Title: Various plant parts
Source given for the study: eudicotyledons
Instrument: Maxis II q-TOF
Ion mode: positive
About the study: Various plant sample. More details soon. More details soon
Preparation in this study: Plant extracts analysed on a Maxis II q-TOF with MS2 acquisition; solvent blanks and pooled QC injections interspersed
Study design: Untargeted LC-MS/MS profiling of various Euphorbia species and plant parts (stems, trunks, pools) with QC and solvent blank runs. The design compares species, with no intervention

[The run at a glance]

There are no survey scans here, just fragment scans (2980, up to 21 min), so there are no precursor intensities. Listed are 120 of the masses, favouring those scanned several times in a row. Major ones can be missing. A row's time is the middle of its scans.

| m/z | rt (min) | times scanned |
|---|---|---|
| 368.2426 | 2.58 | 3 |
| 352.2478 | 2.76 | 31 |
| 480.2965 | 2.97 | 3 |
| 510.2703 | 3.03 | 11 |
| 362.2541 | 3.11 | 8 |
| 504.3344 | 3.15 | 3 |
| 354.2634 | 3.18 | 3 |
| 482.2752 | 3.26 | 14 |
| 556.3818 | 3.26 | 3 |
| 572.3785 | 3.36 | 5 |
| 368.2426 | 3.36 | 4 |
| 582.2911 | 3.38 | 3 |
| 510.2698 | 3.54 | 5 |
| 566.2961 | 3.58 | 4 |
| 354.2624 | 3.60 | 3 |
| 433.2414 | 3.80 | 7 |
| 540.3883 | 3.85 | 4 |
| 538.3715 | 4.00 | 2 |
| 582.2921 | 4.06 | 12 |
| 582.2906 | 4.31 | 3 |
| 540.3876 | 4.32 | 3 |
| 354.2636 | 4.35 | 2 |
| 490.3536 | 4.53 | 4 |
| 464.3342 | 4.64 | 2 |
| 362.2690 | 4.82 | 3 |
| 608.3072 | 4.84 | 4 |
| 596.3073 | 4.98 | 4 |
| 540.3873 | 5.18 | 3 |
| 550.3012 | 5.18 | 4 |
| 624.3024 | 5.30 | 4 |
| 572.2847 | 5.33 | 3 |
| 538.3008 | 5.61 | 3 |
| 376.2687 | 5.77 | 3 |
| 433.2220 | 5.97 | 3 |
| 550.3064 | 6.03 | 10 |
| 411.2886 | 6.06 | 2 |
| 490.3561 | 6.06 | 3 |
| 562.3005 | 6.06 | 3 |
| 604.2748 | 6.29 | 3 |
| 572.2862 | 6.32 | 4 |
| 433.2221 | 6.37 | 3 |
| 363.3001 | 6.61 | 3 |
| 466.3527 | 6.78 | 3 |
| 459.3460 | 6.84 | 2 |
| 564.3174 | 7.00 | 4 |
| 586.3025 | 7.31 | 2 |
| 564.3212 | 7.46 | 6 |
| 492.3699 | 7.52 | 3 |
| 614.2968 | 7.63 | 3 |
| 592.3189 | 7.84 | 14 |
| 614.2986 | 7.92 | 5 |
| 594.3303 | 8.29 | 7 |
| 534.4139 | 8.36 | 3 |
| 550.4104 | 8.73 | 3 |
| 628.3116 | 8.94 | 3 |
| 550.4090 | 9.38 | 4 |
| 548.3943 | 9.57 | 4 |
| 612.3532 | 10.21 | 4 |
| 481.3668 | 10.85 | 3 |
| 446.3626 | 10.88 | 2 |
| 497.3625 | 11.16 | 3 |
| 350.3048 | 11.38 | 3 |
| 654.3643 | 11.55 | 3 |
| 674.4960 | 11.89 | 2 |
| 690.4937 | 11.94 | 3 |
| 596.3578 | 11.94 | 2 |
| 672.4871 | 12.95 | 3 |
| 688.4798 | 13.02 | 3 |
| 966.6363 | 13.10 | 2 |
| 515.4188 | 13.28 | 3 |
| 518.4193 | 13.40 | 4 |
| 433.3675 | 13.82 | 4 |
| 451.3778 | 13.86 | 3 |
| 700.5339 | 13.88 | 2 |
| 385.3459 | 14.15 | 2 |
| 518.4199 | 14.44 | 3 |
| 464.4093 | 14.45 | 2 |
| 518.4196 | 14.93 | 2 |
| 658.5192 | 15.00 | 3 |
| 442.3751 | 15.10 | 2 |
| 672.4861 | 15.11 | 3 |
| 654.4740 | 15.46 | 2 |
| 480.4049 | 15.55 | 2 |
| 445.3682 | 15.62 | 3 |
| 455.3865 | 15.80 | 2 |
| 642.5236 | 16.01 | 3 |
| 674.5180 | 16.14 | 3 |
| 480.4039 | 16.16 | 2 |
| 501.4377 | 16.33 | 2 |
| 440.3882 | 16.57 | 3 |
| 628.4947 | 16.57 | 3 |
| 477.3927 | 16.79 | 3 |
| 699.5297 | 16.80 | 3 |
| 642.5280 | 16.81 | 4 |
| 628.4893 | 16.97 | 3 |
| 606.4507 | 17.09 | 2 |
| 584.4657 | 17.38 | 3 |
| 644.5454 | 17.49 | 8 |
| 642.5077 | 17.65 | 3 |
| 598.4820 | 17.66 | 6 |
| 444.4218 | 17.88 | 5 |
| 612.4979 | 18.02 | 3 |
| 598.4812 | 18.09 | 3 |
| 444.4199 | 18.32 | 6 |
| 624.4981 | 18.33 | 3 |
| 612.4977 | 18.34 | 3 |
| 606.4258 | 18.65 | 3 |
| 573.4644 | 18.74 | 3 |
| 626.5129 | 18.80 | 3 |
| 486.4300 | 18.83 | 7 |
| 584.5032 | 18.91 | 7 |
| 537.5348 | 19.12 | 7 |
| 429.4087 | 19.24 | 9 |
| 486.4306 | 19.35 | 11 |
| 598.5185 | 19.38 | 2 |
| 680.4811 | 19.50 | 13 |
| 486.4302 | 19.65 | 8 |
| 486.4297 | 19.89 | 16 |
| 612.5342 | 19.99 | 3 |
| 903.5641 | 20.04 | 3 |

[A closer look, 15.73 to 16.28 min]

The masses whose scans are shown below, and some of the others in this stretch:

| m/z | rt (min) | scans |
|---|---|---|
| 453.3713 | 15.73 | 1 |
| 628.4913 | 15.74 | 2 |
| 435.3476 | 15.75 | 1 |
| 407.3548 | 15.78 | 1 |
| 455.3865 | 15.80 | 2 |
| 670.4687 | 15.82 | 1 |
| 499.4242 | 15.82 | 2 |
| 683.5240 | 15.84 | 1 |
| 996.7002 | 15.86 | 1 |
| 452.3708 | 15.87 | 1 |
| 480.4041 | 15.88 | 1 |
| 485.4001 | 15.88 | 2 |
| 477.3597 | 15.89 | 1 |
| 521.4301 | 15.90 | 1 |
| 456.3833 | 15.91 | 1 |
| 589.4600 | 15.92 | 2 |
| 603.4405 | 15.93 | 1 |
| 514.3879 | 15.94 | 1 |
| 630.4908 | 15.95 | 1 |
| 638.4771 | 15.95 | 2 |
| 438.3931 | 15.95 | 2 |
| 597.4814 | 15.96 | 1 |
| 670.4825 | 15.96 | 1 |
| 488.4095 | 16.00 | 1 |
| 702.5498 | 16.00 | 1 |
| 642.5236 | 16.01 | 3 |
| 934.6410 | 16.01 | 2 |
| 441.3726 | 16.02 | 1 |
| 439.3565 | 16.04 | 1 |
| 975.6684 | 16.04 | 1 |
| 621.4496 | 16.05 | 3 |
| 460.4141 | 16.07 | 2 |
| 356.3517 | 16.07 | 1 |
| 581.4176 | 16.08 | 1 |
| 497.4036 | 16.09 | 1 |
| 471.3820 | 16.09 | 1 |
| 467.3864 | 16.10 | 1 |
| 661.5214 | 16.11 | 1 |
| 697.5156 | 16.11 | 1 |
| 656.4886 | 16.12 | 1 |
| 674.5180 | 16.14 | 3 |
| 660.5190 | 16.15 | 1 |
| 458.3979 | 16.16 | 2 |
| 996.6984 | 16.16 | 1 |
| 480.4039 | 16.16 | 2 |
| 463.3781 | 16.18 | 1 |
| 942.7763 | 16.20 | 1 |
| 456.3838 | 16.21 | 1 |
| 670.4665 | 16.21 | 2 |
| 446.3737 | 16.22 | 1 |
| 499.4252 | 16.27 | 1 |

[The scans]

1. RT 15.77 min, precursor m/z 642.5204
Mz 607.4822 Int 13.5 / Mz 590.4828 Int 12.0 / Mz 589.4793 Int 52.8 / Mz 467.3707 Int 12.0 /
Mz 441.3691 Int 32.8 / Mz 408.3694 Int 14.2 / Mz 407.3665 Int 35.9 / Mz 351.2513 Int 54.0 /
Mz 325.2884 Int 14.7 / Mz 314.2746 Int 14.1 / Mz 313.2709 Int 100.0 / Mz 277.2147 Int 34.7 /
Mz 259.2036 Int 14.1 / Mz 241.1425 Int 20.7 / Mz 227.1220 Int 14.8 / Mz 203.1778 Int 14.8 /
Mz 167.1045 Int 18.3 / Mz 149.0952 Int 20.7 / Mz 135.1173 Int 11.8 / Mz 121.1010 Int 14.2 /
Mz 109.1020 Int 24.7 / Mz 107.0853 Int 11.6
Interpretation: Mass differences fit H2O + NH3 to 607.4822. Small ions: 109.1020 C8H13+. No formula scored well. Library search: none.

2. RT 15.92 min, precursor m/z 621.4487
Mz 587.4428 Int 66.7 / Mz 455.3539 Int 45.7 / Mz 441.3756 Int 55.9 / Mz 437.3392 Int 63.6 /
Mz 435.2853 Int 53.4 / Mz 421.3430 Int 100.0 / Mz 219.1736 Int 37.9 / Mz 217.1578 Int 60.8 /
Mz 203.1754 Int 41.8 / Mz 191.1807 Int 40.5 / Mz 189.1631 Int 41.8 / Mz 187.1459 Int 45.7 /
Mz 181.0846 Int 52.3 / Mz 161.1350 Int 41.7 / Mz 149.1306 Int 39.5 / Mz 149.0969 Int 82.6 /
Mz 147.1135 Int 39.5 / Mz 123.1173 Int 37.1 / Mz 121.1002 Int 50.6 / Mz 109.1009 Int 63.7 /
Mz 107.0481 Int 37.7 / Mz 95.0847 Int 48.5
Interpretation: Tentative composition C38H62NaO5+. This ion alone may not settle the call.
Peak assignments: m/z 109.1009 C8H13+ | m/z 149.0969 C10H13O+ | m/z 435.2853 C27H40NaO3+ | m/z 441.3756 C30H49O2+

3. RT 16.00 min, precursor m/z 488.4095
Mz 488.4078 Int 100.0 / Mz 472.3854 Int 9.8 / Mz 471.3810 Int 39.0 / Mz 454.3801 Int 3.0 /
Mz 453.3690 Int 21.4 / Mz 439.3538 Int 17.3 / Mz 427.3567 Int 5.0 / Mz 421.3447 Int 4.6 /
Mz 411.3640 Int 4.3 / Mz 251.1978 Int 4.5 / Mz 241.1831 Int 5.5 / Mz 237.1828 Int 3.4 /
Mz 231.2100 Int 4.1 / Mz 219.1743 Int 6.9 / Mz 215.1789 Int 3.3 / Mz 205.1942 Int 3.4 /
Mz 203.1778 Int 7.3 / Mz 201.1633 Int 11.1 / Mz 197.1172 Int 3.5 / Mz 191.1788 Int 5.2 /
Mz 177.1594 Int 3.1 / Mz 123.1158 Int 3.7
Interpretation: Likely formula C31H50O3 ([M+NH4]+, ion C31H54NO3+).
Peak assignments: m/z 197.1172 C11H17O3+ | m/z 201.1633 C15H21+ | m/z 205.1942 C15H25+ | m/z 215.1789 C16H23+ | m/z 219.1743 C15H23O+ | m/z 231.2100 C17H27+ | m/z 237.1828 C15H25O2+ | m/z 251.1978 C16H27O2+ | m/z 411.3640 C29H47O+ (C2H7NO2 lost) | m/z 421.3447 C30H45O+ | m/z 427.3567 C29H47O2+ (C2H7NO lost) | m/z 439.3538 C30H47O2+ | m/z 453.3690 C31H49O2+ (H2O + NH3 lost) | m/z 471.3810 C31H51O3+ (NH3 lost) | m/z 488.4078 C31H54NO3+ (precursor)

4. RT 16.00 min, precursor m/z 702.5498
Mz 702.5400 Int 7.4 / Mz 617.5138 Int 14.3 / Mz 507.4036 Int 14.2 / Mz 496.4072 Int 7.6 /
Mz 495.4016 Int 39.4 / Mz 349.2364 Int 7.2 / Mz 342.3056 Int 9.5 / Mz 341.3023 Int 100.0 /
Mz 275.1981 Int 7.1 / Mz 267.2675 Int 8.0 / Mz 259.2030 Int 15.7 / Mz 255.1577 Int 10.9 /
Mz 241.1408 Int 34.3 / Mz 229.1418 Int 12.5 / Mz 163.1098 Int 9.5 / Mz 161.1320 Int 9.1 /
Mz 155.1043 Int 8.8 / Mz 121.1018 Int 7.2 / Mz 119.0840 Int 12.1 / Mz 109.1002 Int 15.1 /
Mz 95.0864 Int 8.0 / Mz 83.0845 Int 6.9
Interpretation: Tentative composition C39H76NO9+.
Peak assignments: m/z 83.0845 C6H11+ | m/z 95.0864 C7H11+ | m/z 109.1002 C8H13+ | m/z 119.0840 C9H11+ | m/z 163.1098 C11H15O+ | m/z 229.1418 C12H21O4+ | m/z 241.1408 C13H21O4+ | m/z 255.1577 C14H23O4+ | m/z 259.2030 C18H27O+ | m/z 267.2675 C18H35O+ | m/z 275.1981 C18H27O2+ | m/z 341.3023 C21H41O3+ | m/z 349.2364 C21H33O4+ | m/z 495.4016 C30H55O5+

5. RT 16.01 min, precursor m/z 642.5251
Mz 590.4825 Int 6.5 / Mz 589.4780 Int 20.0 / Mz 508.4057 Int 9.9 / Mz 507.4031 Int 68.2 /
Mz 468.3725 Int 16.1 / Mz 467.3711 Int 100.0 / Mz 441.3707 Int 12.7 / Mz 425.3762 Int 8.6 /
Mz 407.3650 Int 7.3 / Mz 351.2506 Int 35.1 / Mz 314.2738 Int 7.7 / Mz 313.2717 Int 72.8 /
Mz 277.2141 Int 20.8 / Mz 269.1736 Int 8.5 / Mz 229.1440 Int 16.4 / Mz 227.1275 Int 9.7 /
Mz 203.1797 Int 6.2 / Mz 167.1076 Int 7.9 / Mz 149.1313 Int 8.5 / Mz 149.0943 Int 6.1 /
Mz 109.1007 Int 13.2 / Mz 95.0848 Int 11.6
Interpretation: Likely formula C37H68O7 ([M+NH4]+, ion C37H72NO7+).
Peak assignments: m/z 95.0848 C7H11+ | m/z 109.1007 C8H13+ | m/z 149.0943 C10H13O+ | m/z 167.1076 C10H15O2+ | m/z 227.1275 C12H19O4+ | m/z 229.1440 C12H21O4+ | m/z 269.1736 C15H25O4+ | m/z 277.2141 C18H29O2+ | m/z 313.2717 C19H37O3+ | m/z 351.2506 C21H35O4+ | m/z 467.3711 C28H51O5+ | m/z 589.4780 C37H65O5+ (2 H2O + NH3 lost)

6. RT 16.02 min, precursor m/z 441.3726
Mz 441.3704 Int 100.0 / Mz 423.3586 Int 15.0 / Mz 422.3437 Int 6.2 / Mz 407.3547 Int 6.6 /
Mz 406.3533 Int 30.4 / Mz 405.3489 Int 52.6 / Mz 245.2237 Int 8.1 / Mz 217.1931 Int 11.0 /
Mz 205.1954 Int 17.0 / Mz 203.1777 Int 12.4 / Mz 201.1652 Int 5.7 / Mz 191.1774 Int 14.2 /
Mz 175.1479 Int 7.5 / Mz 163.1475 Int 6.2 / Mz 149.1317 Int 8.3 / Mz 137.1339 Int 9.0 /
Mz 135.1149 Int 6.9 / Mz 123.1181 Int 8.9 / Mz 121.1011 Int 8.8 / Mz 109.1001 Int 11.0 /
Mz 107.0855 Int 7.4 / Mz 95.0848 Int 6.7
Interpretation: Composition C30H49O2+; not identified further. This scan alone may not settle the call.
Peak assignments: m/z 95.0848 C7H11+ | m/z 107.0855 C8H11+ | m/z 109.1001 C8H13+ | m/z 137.1339 C10H17+ | m/z 175.1479 C13H19+ | m/z 201.1652 C15H21+ | m/z 205.1954 C15H25+ | m/z 217.1931 C16H25+ | m/z 245.2237 C18H29+ | m/z 405.3489 C30H45+ (2 H2O lost) | m/z 423.3586 C30H47O+ (H2O lost) | m/z 441.3704 C30H49O2+ (precursor)

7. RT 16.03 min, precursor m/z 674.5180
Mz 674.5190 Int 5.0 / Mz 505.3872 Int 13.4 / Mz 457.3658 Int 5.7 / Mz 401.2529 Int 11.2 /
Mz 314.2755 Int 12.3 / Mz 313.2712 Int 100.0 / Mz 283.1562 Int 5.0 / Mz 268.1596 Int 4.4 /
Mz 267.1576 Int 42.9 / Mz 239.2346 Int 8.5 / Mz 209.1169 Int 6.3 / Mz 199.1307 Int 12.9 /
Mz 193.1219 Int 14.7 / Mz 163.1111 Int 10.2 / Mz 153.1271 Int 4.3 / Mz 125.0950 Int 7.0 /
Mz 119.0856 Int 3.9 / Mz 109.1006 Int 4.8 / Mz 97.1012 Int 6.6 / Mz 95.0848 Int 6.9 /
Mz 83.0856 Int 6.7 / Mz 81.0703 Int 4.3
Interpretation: Likely formula C37H68O9 ([M+NH4]+, ion C37H72NO9+).
Peak assignments: m/z 81.0703 C6H9+ | m/z 83.0856 C6H11+ | m/z 95.0848 C7H11+ | m/z 97.1012 C7H13+ | m/z 109.1006 C8H13+ | m/z 125.0950 C8H13O+ | m/z 153.1271 C10H17O+ | m/z 163.1111 C11H15O+ | m/z 193.1219 C12H17O2+ | m/z 199.1307 C11H19O3+ | m/z 209.1169 C12H17O3+ | m/z 239.2346 C16H31O+ | m/z 267.1576 C15H23O4+ | m/z 313.2712 C19H37O3+ | m/z 401.2529 C21H37O7+ | m/z 674.5190 C37H72NO9+ (precursor)

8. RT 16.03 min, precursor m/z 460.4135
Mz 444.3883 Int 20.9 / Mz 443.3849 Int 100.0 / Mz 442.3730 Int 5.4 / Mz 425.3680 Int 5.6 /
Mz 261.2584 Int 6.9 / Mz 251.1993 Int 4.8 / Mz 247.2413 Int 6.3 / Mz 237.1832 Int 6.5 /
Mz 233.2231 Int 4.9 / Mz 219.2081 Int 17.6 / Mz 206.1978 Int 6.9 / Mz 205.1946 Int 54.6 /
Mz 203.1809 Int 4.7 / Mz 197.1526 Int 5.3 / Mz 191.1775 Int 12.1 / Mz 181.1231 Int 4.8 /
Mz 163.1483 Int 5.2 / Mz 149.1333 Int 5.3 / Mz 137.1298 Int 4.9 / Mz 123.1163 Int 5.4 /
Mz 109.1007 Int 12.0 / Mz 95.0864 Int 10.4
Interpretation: Likely formula C30H50O2 ([M+NH4]+, ion C30H54NO2+).
Peak assignments: m/z 95.0864 C7H11+ | m/z 109.1007 C8H13+ | m/z 181.1231 C11H17O2+ | m/z 197.1526 C12H21O2+ | m/z 205.1946 C15H25+ | m/z 219.2081 C16H27+ | m/z 237.1832 C15H25O2+ | m/z 247.2413 C18H31+ | m/z 251.1993 C16H27O2+ | m/z 261.2584 C19H33+ | m/z 443.3849 C30H51O2+ (NH3 lost)

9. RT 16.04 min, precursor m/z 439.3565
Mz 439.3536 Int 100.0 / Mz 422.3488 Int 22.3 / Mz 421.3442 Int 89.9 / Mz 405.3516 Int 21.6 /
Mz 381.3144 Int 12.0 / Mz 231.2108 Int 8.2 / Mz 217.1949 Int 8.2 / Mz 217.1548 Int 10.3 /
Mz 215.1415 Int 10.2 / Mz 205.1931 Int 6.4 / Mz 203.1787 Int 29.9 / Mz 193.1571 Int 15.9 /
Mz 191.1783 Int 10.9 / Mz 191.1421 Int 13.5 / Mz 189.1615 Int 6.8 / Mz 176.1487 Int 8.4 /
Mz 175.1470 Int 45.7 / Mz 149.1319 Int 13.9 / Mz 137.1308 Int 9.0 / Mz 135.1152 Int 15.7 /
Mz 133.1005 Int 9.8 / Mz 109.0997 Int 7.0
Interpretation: Likely formula C30H46O2 ([M+H]+, ion C30H47O2+).
Peak assignments: m/z 109.0997 C8H13+ | m/z 133.1005 C10H13+ | m/z 137.1308 C10H17+ | m/z 175.1470 C13H19+ | m/z 191.1421 C13H19O+ | m/z 193.1571 C13H21O+ | m/z 205.1931 C15H25+ | m/z 215.1415 C15H19O+ | m/z 217.1949 C16H25+ | m/z 231.2108 C17H27+ | m/z 381.3144 C27H41O+ (C3H6O lost) | m/z 421.3442 C30H45O+ (H2O lost) | m/z 439.3536 C30H47O2+ (precursor)

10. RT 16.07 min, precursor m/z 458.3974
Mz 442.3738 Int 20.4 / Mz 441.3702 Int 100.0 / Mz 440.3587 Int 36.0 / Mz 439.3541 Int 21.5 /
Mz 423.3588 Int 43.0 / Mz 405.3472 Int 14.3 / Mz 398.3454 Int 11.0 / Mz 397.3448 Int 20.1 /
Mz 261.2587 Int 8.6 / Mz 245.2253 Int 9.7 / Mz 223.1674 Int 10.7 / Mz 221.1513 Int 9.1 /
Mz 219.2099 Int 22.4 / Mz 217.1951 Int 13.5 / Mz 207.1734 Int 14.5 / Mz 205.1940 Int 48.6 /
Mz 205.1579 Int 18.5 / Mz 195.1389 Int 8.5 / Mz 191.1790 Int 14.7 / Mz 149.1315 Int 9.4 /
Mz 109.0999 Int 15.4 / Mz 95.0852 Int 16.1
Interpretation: Likely formula C30H48O2 ([M+NH4]+, ion C30H52NO2+).
Peak assignments: m/z 95.0852 C7H11+ | m/z 109.0999 C8H13+ | m/z 195.1389 C12H19O2+ | m/z 205.1579 C14H21O+ | m/z 205.1940 C15H25+ | m/z 207.1734 C14H23O+ | m/z 217.1951 C16H25+ | m/z 219.2099 C16H27+ | m/z 221.1513 C14H21O2+ | m/z 223.1674 C14H23O2+ | m/z 245.2253 C18H29+ | m/z 261.2587 C19H33+ | m/z 397.3448 C28H45O+ (C2H7NO lost) | m/z 398.3454 C27H44NO+ (C3H8O lost) | m/z 405.3472 C30H45+ (2 H2O + NH3 lost) | m/z 423.3588 C30H47O+ (H2O + NH3 lost) | m/z 441.3702 C30H49O2+ (NH3 lost)

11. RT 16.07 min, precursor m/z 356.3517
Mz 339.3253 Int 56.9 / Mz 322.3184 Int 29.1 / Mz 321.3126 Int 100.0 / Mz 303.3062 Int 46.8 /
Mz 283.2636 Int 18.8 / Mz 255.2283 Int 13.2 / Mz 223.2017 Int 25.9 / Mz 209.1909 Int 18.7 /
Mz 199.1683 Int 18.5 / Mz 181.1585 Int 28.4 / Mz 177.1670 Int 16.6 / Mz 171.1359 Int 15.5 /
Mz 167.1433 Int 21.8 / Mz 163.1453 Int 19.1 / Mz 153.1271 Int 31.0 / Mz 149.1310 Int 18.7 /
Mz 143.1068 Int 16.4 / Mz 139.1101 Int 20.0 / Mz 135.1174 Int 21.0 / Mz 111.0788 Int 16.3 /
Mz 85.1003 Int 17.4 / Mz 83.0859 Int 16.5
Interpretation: Tentative composition C22H46NO2+.
Peak assignments: m/z 83.0859 C6H11+ | m/z 85.1003 C6H13+ | m/z 111.0788 C7H11O+ | m/z 139.1101 C9H15O+ | m/z 143.1068 C8H15O2+ | m/z 153.1271 C10H17O+ | m/z 167.1433 C11H19O+ | m/z 171.1359 C10H19O2+ | m/z 181.1585 C12H21O+ | m/z 199.1683 C12H23O2+ | m/z 255.2283 C16H31O2+ | m/z 283.2636 C18H35O2+ (C4H11N lost) | m/z 303.3062 C22H39+ (2 H2O + NH3 lost) | m/z 321.3126 C22H41O+ (H2O + NH3 lost) | m/z 339.3253 C22H43O2+ (NH3 lost)

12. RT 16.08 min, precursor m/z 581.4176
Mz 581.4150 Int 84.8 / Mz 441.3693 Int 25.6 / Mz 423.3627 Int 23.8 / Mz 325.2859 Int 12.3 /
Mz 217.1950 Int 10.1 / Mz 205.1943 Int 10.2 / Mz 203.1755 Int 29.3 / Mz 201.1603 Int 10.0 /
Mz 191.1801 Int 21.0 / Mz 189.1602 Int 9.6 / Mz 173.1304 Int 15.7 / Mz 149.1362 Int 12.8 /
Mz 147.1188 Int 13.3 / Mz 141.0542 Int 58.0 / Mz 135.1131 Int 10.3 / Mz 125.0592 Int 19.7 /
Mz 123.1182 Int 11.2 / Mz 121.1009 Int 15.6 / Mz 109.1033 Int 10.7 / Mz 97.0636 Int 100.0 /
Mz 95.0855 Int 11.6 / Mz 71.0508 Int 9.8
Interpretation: Small ions: 71.0508 C4H7O+. No formula scored well. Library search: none.

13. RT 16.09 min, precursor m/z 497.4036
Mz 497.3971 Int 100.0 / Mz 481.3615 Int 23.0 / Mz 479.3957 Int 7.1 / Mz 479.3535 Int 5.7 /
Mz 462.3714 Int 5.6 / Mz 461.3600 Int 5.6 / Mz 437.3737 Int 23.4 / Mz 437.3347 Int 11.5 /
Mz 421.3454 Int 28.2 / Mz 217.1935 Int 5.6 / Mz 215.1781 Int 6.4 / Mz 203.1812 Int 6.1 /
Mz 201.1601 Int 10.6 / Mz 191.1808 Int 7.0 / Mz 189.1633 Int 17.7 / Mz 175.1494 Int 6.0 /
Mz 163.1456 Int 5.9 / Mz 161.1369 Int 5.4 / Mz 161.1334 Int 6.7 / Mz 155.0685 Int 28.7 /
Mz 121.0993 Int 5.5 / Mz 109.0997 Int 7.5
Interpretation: Mass differences fit H2O to 479.3957. Formula candidates: C27H53N4O4+, score 0.13. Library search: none.

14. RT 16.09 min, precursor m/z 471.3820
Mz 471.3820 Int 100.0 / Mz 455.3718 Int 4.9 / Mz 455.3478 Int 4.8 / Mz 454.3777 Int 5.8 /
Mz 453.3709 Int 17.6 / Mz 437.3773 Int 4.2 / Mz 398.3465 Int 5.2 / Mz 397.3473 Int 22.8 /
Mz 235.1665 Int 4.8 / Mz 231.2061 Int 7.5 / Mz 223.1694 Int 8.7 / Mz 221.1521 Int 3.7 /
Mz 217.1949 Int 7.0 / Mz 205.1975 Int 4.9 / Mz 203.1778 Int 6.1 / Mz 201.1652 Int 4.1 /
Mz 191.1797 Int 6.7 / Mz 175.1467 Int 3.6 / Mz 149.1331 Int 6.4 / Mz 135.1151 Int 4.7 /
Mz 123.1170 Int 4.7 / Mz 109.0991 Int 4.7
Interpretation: Composition C31H51O3+; not identified further. This scan alone may not settle the call.
Peak assignments: m/z 109.0991 C8H13+ | m/z 175.1467 C13H19+ | m/z 201.1652 C15H21+ | m/z 217.1949 C16H25+ | m/z 221.1521 C14H21O2+ | m/z 223.1694 C14H23O2+ | m/z 235.1665 C15H23O2+ | m/z 397.3473 C28H45O+ (C3H6O2 lost) | m/z 453.3709 C31H49O2+ (H2O lost) | m/z 455.3478 C30H47O3+ (CH4 lost) | m/z 471.3820 C31H51O3+ (precursor)

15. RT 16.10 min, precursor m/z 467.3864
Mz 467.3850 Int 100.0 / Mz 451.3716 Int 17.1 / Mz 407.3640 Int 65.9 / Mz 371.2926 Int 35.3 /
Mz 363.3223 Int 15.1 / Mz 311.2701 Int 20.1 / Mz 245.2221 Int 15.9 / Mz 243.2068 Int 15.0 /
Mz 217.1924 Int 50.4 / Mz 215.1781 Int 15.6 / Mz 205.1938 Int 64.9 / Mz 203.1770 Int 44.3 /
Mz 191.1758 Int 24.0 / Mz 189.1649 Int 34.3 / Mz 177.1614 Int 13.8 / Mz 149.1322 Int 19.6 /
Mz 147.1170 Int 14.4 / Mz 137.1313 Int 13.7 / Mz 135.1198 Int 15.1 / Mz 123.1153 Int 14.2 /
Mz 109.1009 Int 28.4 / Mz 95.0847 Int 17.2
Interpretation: Composition C32H51O2+; not identified further. Class: Prenol lipids. This scan alone may not settle the call.
Peak assignments: m/z 95.0847 C7H11+ | m/z 109.1009 C8H13+ | m/z 137.1313 C10H17+ | m/z 147.1170 C11H15+ | m/z 177.1614 C13H21+ | m/z 205.1938 C15H25+ | m/z 215.1781 C16H23+ | m/z 217.1924 C16H25+ | m/z 311.2701 C23H35+ | m/z 363.3223 C24H43O2+ | m/z 371.2926 C25H39O2+ (C7H12 lost) | m/z 407.3640 C30H47+ (C2H4O2 lost) | m/z 467.3850 C32H51O2+ (precursor)

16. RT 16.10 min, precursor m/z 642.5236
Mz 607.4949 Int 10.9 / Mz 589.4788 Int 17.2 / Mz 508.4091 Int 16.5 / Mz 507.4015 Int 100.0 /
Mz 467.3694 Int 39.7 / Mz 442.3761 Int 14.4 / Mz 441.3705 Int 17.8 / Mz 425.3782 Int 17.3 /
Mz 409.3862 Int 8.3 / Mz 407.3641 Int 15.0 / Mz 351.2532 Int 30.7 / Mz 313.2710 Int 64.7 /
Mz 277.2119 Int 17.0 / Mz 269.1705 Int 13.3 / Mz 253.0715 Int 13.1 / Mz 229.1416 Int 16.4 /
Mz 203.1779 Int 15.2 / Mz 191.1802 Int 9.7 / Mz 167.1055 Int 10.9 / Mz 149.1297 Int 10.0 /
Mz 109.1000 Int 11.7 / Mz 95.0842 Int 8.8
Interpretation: Tentative composition C37H72NO7+. This scan alone may not settle the call.
Peak assignments: m/z 95.0842 C7H11+ | m/z 109.1000 C8H13+ | m/z 167.1055 C10H15O2+ | m/z 229.1416 C12H21O4+ | m/z 313.2710 C19H37O3+ | m/z 351.2532 C21H35O4+ | m/z 467.3694 C28H51O5+ | m/z 589.4788 C37H65O5+ (2 H2O + NH3 lost) | m/z 607.4949 C37H67O6+ (H2O + NH3 lost)

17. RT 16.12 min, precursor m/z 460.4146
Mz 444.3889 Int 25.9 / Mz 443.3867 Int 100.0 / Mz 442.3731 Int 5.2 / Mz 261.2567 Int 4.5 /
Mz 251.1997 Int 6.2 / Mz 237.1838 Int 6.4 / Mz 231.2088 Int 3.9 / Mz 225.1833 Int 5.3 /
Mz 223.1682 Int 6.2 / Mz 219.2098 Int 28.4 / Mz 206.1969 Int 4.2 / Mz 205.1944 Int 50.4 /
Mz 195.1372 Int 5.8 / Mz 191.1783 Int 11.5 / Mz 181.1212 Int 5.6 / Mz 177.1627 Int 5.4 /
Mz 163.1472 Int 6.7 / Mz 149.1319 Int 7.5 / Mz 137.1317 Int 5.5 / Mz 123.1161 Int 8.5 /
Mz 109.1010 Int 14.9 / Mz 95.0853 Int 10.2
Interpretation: Likely formula C30H50O2 ([M+NH4]+, ion C30H54NO2+).
Peak assignments: m/z 95.0853 C7H11+ | m/z 109.1010 C8H13+ | m/z 137.1317 C10H17+ | m/z 177.1627 C13H21+ | m/z 181.1212 C11H17O2+ | m/z 195.1372 C12H19O2+ | m/z 205.1944 C15H25+ | m/z 219.2098 C16H27+ | m/z 223.1682 C14H23O2+ | m/z 225.1833 C14H25O2+ | m/z 237.1838 C15H25O2+ | m/z 251.1997 C16H27O2+ | m/z 261.2567 C19H33+ | m/z 443.3867 C30H51O2+ (NH3 lost)

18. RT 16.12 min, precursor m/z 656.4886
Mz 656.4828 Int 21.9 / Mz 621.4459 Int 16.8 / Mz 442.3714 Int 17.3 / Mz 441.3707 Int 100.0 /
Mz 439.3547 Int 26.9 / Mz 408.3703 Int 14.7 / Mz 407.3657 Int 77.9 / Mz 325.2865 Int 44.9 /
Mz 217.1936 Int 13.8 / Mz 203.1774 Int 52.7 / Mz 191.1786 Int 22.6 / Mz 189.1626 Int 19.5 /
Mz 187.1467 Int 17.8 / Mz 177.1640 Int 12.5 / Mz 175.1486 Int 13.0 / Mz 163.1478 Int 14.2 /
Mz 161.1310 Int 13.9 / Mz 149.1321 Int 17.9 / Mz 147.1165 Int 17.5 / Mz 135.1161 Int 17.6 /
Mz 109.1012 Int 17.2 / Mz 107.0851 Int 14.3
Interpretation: Tentative composition C40H66NO6+.
Peak assignments: m/z 107.0851 C8H11+ | m/z 109.1012 C8H13+ | m/z 147.1165 C11H15+ | m/z 175.1486 C13H19+ | m/z 177.1640 C13H21+ | m/z 187.1467 C14H19+ | m/z 217.1936 C16H25+ | m/z 325.2865 C24H37+ | m/z 407.3657 C30H47+ | m/z 439.3547 C30H47O2+ | m/z 441.3707 C30H49O2+ | m/z 621.4459 C40H61O5+ (H2O + NH3 lost) | m/z 656.4828 C40H66NO6+ (precursor)

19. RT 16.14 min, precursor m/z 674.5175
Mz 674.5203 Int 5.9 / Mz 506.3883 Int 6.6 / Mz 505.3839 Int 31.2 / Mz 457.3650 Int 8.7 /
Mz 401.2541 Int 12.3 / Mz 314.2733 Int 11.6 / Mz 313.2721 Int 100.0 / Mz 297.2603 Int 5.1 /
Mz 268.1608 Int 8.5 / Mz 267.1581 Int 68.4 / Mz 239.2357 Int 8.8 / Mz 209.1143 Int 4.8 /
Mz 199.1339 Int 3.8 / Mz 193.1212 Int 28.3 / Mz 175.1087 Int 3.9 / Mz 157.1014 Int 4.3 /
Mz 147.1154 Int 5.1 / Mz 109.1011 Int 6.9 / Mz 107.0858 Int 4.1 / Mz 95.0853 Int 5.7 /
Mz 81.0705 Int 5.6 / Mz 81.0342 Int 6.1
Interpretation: Likely formula C37H68O9 ([M+NH4]+, ion C37H72NO9+).
Peak assignments: m/z 81.0342 C5H5O+ | m/z 81.0705 C6H9+ | m/z 95.0853 C7H11+ | m/z 107.0858 C8H11+ | m/z 109.1011 C8H13+ | m/z 147.1154 C11H15+ | m/z 157.1014 C12H13+ | m/z 193.1212 C12H17O2+ | m/z 209.1143 C12H17O3+ | m/z 239.2357 C16H31O+ | m/z 267.1581 C15H23O4+ | m/z 297.2603 C22H33+ | m/z 313.2721 C19H37O3+ | m/z 401.2541 C21H37O7+ | m/z 674.5203 C37H72NO9+ (precursor)

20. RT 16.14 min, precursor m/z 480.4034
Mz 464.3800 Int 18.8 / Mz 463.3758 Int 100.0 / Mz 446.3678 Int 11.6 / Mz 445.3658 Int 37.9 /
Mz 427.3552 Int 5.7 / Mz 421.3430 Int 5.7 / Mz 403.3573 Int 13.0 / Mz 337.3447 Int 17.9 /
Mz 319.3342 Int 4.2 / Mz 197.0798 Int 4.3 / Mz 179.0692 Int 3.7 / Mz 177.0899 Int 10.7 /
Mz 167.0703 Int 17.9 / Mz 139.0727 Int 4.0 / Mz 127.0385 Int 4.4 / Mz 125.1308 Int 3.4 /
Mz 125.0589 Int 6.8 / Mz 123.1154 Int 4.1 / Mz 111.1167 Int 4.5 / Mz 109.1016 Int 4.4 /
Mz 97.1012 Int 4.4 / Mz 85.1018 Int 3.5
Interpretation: Likely formula C29H50O4 ([M+NH4]+, ion C29H54NO4+).
Ranked candidates for C29H50O4 [M+NH4]+: 37% Alpha-Tocospiro A, CC(=O)C1(O)C(C)=C(C)C(=O)C12CCC(C)(CCCC(C)CCCC(C)CCCC(C)C)O2 | 15% CC(=O)C12OC(C)(CCCC(C)CCCC(C)CCCC(C)C)CCC1(O)C(=O)C(C)=C2C | 48% not listed
Peak assignments: m/z 97.1012 C7H13+ | m/z 109.1016 C8H13+ | m/z 111.1167 C8H15+ | m/z 125.0589 C7H9O2+ | m/z 127.0385 C6H7O3+ | m/z 167.0703 C9H11O3+ | m/z 177.0899 C11H13O2+ | m/z 197.0798 C10H13O4+ | m/z 319.3342 C23H43+ | m/z 337.3447 C23H45O+ | m/z 403.3573 C27H47O2+ (C2H7NO2 lost) | m/z 427.3552 C29H47O2+ (2 H2O + NH3 lost) | m/z 445.3658 C29H49O3+ (H2O + NH3 lost) | m/z 463.3758 C29H51O4+ (NH3 lost)

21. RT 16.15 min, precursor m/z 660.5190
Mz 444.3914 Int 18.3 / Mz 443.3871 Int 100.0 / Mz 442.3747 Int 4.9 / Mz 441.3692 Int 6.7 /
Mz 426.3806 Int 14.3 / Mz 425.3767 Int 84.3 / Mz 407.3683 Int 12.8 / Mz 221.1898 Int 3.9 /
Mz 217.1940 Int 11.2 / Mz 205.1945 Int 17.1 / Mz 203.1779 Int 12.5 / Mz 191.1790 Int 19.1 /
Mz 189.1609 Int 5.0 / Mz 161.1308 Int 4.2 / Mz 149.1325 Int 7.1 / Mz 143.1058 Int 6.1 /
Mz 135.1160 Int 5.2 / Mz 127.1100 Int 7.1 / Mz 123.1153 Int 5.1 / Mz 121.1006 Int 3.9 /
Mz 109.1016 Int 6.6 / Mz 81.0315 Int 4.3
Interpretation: Tentative composition C40H70NO6+.
Peak assignments: m/z 81.0315 C5H5O+ | m/z 109.1016 C8H13+ | m/z 127.1100 C8H15O+ | m/z 143.1058 C8H15O2+ | m/z 205.1945 C15H25+ | m/z 217.1940 C16H25+ | m/z 407.3683 C30H47+ | m/z 425.3767 C30H49O+ | m/z 441.3692 C30H49O2+ | m/z 443.3871 C30H51O2+

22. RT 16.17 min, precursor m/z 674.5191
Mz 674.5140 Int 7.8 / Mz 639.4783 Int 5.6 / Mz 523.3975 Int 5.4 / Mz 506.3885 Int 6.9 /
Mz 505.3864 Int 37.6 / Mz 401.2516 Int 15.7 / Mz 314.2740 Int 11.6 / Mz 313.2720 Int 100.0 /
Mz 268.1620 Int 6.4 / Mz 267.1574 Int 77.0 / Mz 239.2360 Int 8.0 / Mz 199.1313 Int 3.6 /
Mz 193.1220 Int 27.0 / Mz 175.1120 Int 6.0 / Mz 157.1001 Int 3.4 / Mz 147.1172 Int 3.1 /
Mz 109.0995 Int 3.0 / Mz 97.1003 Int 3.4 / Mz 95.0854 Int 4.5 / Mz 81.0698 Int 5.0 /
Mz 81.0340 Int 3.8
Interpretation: Likely formula C37H68O9 ([M+NH4]+, ion C37H72NO9+).
Peak assignments: m/z 81.0698 C6H9+ | m/z 95.0854 C7H11+ | m/z 175.1120 C12H15O+ | m/z 193.1220 C12H17O2+ | m/z 239.2360 C16H31O+ | m/z 267.1574 C15H23O4+ | m/z 313.2720 C19H37O3+ | m/z 401.2516 C21H37O7+ | m/z 639.4783 C37H67O8+ (H2O + NH3 lost) | m/z 674.5140 C37H72NO9+ (precursor)

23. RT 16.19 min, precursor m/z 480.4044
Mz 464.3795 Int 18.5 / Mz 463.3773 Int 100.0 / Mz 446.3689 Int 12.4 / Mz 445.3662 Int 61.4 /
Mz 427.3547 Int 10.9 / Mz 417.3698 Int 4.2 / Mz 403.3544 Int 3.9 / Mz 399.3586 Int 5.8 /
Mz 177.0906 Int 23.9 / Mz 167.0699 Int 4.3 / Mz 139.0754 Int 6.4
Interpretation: Composition C29H54NO4+; not identified further.
Peak assignments: m/z 139.0754 C8H11O2+ | m/z 167.0699 C9H11O3+ | m/z 177.0906 C11H13O2+ | m/z 399.3586 C28H47O+ | m/z 417.3698 C28H49O2+ (CH5NO2 lost) | m/z 427.3547 C29H47O2+ (2 H2O + NH3 lost) | m/z 445.3662 C29H49O3+ (H2O + NH3 lost) | m/z 463.3773 C29H51O4+ (NH3 lost)

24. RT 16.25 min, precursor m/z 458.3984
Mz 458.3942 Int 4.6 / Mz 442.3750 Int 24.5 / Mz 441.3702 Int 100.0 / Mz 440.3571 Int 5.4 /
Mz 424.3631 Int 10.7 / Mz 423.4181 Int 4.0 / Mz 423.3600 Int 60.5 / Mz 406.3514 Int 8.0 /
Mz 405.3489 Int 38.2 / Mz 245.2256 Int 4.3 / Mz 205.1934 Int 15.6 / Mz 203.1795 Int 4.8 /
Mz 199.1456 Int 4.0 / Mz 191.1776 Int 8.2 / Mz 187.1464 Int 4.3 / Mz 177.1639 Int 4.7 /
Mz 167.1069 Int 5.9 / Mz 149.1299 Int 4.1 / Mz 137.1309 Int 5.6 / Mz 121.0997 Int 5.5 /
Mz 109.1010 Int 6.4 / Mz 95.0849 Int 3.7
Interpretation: Composition C30H52NO2+; not identified further.
Peak assignments: m/z 109.1010 C8H13+ | m/z 137.1309 C10H17+ | m/z 167.1069 C10H15O2+ | m/z 177.1639 C13H21+ | m/z 187.1464 C14H19+ | m/z 199.1456 C15H19+ | m/z 205.1934 C15H25+ | m/z 245.2256 C18H29+ | m/z 405.3489 C30H45+ (2 H2O + NH3 lost) | m/z 423.3600 C30H47O+ (H2O + NH3 lost) | m/z 441.3702 C30H49O2+ (NH3 lost) | m/z 458.3942 C30H52NO2+ (precursor)

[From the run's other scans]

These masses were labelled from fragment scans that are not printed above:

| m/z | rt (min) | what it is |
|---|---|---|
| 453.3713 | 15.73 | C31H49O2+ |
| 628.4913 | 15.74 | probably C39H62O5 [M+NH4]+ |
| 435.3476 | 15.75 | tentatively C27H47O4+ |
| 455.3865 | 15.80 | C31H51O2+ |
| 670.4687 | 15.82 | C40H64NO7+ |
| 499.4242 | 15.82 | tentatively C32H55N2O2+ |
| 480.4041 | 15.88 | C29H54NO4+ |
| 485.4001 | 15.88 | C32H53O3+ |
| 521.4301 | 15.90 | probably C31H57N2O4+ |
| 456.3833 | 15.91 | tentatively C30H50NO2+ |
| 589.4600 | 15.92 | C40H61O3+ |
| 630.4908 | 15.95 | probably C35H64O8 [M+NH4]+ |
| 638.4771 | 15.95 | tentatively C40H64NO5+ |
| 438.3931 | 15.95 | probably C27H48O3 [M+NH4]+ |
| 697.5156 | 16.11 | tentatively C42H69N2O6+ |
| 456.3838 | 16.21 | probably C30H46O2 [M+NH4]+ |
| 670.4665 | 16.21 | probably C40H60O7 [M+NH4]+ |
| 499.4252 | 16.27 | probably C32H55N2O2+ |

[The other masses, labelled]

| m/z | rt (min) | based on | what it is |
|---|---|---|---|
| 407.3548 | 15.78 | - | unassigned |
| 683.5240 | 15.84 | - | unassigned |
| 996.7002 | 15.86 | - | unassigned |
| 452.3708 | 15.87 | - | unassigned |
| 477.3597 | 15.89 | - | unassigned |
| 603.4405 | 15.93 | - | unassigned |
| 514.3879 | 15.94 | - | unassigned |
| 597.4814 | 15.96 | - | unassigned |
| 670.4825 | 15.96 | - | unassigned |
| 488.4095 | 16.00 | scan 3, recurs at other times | probably C31H50O3 [M+NH4]+ (perhaps background, or a peak's tail) |
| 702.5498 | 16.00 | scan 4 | tentatively C39H76NO9+ |
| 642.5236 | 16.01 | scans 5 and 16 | probably C37H68O7 [M+NH4]+ |
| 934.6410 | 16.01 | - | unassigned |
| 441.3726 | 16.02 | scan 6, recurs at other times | probably C30H49O2+ (perhaps background, or a peak's tail) |
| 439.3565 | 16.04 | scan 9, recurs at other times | probably C30H46O2 [M+H]+ (perhaps background, or a peak's tail) |
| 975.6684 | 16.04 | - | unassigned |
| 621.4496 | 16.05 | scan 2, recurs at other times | tentatively C38H62NaO5+ (perhaps background, or a peak's tail) |
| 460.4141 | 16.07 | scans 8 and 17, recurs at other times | probably C30H50O2 [M+NH4]+ (perhaps background, or a peak's tail) |
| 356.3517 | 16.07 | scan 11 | tentatively C22H46NO2+ |
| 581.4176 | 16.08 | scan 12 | unassigned |
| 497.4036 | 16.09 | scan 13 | unassigned |
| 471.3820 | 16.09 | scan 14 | probably C31H51O3+ |
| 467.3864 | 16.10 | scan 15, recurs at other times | probably C32H51O2+ (perhaps background, or a peak's tail) |
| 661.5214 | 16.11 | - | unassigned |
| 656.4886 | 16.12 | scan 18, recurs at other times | tentatively C40H66NO6+ (perhaps background, or a peak's tail) |
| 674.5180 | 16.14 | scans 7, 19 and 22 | probably C37H68O9 [M+NH4]+ |
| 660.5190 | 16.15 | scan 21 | tentatively C40H70NO6+ |
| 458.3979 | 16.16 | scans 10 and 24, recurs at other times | probably C30H48O2 [M+NH4]+ (perhaps background, or a peak's tail) |
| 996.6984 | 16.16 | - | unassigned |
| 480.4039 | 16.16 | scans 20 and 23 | probably C29H50O4 [M+NH4]+ |
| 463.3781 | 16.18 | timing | probably [M+H]+ of the molecule that gives 480.4039 (C29H50O4) |
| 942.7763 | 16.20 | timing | probably [2M+NH4]+ of the molecule that gives 480.4039 (C29H50O4) |
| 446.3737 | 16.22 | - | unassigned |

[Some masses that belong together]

- At 16.16 min, 3 masses probably come from one molecule, C29H50O4: 480.4039 [M+NH4]+, 463.3781 [M+H]+ and 942.7763 [2M+NH4]+.